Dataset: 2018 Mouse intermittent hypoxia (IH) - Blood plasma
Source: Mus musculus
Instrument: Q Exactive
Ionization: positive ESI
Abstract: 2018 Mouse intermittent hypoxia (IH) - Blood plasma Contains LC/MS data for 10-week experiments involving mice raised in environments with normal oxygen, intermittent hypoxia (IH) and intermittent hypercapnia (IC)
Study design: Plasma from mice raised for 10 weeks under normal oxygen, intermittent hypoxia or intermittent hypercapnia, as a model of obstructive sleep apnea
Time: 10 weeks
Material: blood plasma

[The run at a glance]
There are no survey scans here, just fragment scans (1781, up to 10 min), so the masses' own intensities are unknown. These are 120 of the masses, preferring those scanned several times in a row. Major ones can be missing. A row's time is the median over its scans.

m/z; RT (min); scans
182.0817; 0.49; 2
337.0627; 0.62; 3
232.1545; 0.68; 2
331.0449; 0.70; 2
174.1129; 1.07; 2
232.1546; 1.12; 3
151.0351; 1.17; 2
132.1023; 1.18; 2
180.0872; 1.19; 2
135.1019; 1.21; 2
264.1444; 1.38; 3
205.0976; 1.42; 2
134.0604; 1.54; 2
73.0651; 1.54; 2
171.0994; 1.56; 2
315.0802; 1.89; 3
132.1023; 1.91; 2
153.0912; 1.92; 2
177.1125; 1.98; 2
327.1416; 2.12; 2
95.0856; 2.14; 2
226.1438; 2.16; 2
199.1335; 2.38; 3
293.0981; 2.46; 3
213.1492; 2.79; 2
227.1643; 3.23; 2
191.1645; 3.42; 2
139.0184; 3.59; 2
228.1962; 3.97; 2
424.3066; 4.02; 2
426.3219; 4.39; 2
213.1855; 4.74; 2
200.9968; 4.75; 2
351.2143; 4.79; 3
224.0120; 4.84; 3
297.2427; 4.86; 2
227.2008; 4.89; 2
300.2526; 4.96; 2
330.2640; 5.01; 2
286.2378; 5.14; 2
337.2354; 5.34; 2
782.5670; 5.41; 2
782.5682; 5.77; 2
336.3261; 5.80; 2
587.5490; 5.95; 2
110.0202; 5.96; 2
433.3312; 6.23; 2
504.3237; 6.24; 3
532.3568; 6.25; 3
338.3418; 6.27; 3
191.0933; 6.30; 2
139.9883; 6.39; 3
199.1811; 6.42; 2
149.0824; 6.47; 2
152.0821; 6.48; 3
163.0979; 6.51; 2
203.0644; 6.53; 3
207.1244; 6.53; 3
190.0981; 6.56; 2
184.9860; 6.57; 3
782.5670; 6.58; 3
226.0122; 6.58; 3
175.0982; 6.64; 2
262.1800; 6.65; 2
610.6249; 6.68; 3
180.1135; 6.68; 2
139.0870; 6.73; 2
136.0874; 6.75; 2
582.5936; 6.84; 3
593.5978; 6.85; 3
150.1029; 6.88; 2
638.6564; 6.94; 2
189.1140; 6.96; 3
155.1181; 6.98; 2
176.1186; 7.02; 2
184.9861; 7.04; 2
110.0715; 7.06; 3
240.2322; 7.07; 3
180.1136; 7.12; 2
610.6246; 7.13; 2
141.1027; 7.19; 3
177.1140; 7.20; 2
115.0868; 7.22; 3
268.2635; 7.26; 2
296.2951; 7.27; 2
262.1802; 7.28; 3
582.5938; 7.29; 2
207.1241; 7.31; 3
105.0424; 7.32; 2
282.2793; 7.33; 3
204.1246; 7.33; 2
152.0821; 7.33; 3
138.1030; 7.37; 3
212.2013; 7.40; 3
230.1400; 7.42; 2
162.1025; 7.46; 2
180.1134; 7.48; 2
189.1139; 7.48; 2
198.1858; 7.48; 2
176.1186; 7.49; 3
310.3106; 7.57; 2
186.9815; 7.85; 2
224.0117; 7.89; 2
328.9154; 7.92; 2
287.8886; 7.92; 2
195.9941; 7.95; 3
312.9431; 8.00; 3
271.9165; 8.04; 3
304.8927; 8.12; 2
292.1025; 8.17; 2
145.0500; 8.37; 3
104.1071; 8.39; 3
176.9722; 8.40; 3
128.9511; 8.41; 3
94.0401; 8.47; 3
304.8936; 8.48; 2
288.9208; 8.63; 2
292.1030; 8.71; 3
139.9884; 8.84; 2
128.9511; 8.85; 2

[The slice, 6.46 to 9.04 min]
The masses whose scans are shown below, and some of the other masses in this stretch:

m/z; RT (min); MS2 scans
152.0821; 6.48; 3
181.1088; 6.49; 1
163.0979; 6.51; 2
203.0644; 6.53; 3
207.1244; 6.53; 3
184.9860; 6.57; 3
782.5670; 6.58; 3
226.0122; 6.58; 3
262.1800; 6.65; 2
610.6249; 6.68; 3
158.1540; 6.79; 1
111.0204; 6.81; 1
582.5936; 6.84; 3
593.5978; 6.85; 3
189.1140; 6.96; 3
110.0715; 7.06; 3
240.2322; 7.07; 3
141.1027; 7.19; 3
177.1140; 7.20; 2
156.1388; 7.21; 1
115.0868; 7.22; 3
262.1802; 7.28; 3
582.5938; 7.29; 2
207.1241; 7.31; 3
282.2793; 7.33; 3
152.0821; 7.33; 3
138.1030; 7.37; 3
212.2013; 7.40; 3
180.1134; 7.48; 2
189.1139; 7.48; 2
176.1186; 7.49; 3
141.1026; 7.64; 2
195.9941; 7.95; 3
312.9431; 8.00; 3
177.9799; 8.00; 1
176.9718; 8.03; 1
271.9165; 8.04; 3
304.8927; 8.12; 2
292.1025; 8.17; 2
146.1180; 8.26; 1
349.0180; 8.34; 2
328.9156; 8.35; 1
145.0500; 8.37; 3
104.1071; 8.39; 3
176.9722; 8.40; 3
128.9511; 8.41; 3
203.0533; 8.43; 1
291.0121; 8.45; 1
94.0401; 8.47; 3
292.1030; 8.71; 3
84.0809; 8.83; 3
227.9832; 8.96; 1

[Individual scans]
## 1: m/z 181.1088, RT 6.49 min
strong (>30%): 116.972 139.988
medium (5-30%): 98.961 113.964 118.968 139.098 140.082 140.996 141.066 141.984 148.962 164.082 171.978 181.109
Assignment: Best ion formula, uncertain: C8H13N4O+. Another ion of the same compound would help confirm this. Some main peaks are unassigned, so the spectrum may be mixed.

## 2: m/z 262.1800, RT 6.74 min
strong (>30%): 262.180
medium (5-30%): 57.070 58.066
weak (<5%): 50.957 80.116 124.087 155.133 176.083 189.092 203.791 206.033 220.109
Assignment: The ion is C16H24NO2+. This scan alone may not settle the call.
Peaks:
- m/z 57.070 C4H9+
- m/z 58.066 C3H8N+
- m/z 189.092 C12H13O2+
- m/z 262.180 C16H24NO2+ precursor
Candidates for C16H25NO3 [M+H-H2O]+, with the chance of each:
- 23% Axomadol, COc1cccc(C2(O)CC(O)CCC2CN(C)C)c1
- 77% something else

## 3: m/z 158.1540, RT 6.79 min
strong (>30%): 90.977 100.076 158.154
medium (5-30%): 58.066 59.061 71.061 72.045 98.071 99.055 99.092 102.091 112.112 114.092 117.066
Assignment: C9H20NO+; most likely C9H19NO as [M+H]+. No structure assigned.

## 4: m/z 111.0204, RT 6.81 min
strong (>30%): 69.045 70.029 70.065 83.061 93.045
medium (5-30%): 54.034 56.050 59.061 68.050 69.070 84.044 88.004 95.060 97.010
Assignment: Unassigned.

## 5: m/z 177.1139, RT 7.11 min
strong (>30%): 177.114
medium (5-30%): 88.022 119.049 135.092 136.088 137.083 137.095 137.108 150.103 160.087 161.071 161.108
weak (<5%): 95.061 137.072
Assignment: Best ion formula, uncertain: C9H13N4+.
Peaks:
- m/z 95.061 C5H7N2+
- m/z 135.092 C8H11N2+
- m/z 136.088 C7H10N3+
- m/z 137.083 C6H9N4+
- m/z 137.095 C7H11N3+•
- m/z 137.108 C8H13N2+
- m/z 150.103 C8H12N3+
- m/z 160.087 C9H10N3+
- m/z 177.114 C9H13N4+ precursor

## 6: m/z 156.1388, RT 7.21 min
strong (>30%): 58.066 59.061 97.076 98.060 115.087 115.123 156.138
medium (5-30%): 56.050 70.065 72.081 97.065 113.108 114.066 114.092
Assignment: C9H18NO+; most likely C9H17NO as [M+H]+. No structure assigned.
Peaks:
- m/z 56.050 C3H6N+
- m/z 58.066 C3H8N+
- m/z 70.065 C4H8N+
- m/z 72.081 C4H10N+
- m/z 97.065 C6H9O+
- m/z 98.060 C5H8NO+
- m/z 114.092 C6H12NO+
- m/z 156.138 C9H18NO+ precursor
Candidates for C9H17NO [M+H]+, with the chance of each:
- 21% Triacetonamine, CC1(C)CC(=O)CC(C)(C)N1
- 6% 3-methyl-N-(2-methylpropyl)but-2-enamide, CC(C)=CC(=O)NCC(C)C
- 73% something else

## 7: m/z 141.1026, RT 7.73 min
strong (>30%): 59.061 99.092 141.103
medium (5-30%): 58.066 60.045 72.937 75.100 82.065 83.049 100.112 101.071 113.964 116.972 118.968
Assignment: C7H13N2O+; most likely C7H12N2O as [M+H]+. No structure assigned.
Peaks:
- m/z 58.066 C3H8N+
- m/z 59.061 C2H7N2+
- m/z 60.045 C2H6NO+
- m/z 82.065 C5H8N+
- m/z 83.049 C5H7O+
- m/z 99.092 C5H11N2+
- m/z 101.071 C4H9N2O+
- m/z 141.103 C7H13N2O+ precursor

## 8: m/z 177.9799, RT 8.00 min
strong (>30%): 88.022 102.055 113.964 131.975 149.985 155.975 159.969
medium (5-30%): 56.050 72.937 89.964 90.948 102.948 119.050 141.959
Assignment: Likely inorganic or metal-containing ion.

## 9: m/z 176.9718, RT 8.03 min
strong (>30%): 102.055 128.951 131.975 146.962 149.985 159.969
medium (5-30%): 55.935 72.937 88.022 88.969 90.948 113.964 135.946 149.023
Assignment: Likely inorganic or metal-containing ion.

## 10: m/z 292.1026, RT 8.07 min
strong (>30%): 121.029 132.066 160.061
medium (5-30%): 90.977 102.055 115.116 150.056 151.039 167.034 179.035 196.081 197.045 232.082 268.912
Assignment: The ion is C11H18NO8+. This scan alone may not settle the call.
Peaks:
- m/z 102.055 C4H8NO2+
- m/z 121.029 C7H5O2+
- m/z 132.066 C5H10NO3+
- m/z 150.056 C8H8NO2+
- m/z 151.039 C8H7O3+
- m/z 160.061 C6H10NO4+
- m/z 167.034 C8H7O4+
- m/z 179.035 C9H7O4+
- m/z 197.045 C9H9O5+
- m/z 232.082 C9H14NO6+

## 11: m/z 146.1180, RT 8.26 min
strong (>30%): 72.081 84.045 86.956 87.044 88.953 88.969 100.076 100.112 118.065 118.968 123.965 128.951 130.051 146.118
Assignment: Best ion formula, uncertain: C7H16NO2+. Some main peaks are unassigned, so the spectrum may be mixed.

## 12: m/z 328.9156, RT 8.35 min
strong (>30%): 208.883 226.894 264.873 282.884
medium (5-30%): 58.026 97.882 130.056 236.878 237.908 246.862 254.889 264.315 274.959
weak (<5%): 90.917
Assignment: Likely inorganic or metal-containing ion.

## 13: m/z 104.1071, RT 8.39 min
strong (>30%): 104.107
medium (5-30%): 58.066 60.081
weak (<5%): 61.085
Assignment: Likely Choline, C[N+](C)(C)CCO or a close isomer (C5H14NO, [M]+). Likely class: Organonitrogen compounds.
Peaks:
- m/z 58.066 C3H8N+
- m/z 60.081 C3H10N+
- m/z 104.107 C5H14NO+ precursor
Candidates for C5H14NO [M]+, with the chance of each:
- 39% Choline, C[N+](C)(C)CCO
- 61% something else

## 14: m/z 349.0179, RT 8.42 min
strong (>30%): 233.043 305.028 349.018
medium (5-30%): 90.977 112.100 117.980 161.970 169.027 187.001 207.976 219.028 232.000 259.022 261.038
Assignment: Mass differences fit CO2 to 305.028.

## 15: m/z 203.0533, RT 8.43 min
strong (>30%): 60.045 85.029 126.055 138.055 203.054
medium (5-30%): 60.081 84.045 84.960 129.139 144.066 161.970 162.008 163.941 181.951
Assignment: By mass alone: 138.055 C7H8NO2+, 126.055 C6H8NO2+, 85.029 C4H5O2+, 84.045 C4H6NO+, 60.045 C2H6NO+.

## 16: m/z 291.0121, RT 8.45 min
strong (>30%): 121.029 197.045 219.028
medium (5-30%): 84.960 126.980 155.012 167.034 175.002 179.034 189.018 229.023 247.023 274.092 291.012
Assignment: Mass differences fit CO2 to 247.023.

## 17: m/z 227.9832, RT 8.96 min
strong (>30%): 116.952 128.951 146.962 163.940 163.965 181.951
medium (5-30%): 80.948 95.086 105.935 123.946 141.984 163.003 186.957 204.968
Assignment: Likely inorganic or metal-containing ion.

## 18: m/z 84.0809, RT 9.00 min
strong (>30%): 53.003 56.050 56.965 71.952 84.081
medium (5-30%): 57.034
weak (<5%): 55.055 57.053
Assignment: The ion is C5H10N+.

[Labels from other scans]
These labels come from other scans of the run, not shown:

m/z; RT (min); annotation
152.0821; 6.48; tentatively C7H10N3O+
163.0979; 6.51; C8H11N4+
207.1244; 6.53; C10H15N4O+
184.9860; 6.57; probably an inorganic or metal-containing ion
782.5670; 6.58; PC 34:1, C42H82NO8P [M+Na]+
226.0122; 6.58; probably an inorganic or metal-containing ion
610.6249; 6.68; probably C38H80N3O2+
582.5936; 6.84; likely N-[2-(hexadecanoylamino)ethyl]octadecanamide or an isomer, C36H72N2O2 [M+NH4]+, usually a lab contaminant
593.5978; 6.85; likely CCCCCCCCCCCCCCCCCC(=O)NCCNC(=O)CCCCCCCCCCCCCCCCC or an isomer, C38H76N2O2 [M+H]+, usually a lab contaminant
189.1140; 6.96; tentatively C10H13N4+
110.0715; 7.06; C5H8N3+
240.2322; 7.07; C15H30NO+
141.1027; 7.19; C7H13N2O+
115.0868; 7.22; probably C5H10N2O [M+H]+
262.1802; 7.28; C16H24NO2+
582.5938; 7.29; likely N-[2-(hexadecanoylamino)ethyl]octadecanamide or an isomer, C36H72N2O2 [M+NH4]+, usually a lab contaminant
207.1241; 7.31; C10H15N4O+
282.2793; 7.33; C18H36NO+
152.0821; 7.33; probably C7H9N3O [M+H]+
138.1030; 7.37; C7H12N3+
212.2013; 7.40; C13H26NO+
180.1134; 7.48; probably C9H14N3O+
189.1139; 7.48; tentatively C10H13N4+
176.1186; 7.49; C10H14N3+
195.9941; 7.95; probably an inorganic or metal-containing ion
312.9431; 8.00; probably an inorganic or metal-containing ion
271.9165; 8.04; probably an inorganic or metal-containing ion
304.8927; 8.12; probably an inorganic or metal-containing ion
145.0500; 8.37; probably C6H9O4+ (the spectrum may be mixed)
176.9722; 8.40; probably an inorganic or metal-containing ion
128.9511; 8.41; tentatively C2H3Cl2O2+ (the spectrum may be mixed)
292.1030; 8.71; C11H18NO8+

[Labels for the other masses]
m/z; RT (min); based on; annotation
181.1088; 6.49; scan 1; tentatively C8H13N4O+ (the spectrum may be mixed)
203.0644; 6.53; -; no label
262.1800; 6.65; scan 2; probably C16H24NO2+
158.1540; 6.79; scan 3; probably C9H19NO [M+H]+
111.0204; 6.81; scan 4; no label
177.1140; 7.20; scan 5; tentatively C9H13N4+
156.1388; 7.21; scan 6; probably C9H17NO [M+H]+
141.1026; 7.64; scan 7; probably C7H12N2O [M+H]+
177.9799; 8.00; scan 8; probably an inorganic or metal-containing ion
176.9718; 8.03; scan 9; probably an inorganic or metal-containing ion
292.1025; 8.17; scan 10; probably C11H18NO8+
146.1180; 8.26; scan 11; tentatively C7H16NO2+ (the spectrum may be mixed)
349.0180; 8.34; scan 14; no label
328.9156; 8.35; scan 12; probably an inorganic or metal-containing ion
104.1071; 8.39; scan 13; likely Choline or an isomer, C5H14NO [M]+
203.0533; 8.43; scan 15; no label
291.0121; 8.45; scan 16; no label
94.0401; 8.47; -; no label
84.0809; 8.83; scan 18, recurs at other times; probably C5H10N+ (perhaps background, or a peak's tail)
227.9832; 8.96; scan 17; probably an inorganic or metal-containing ion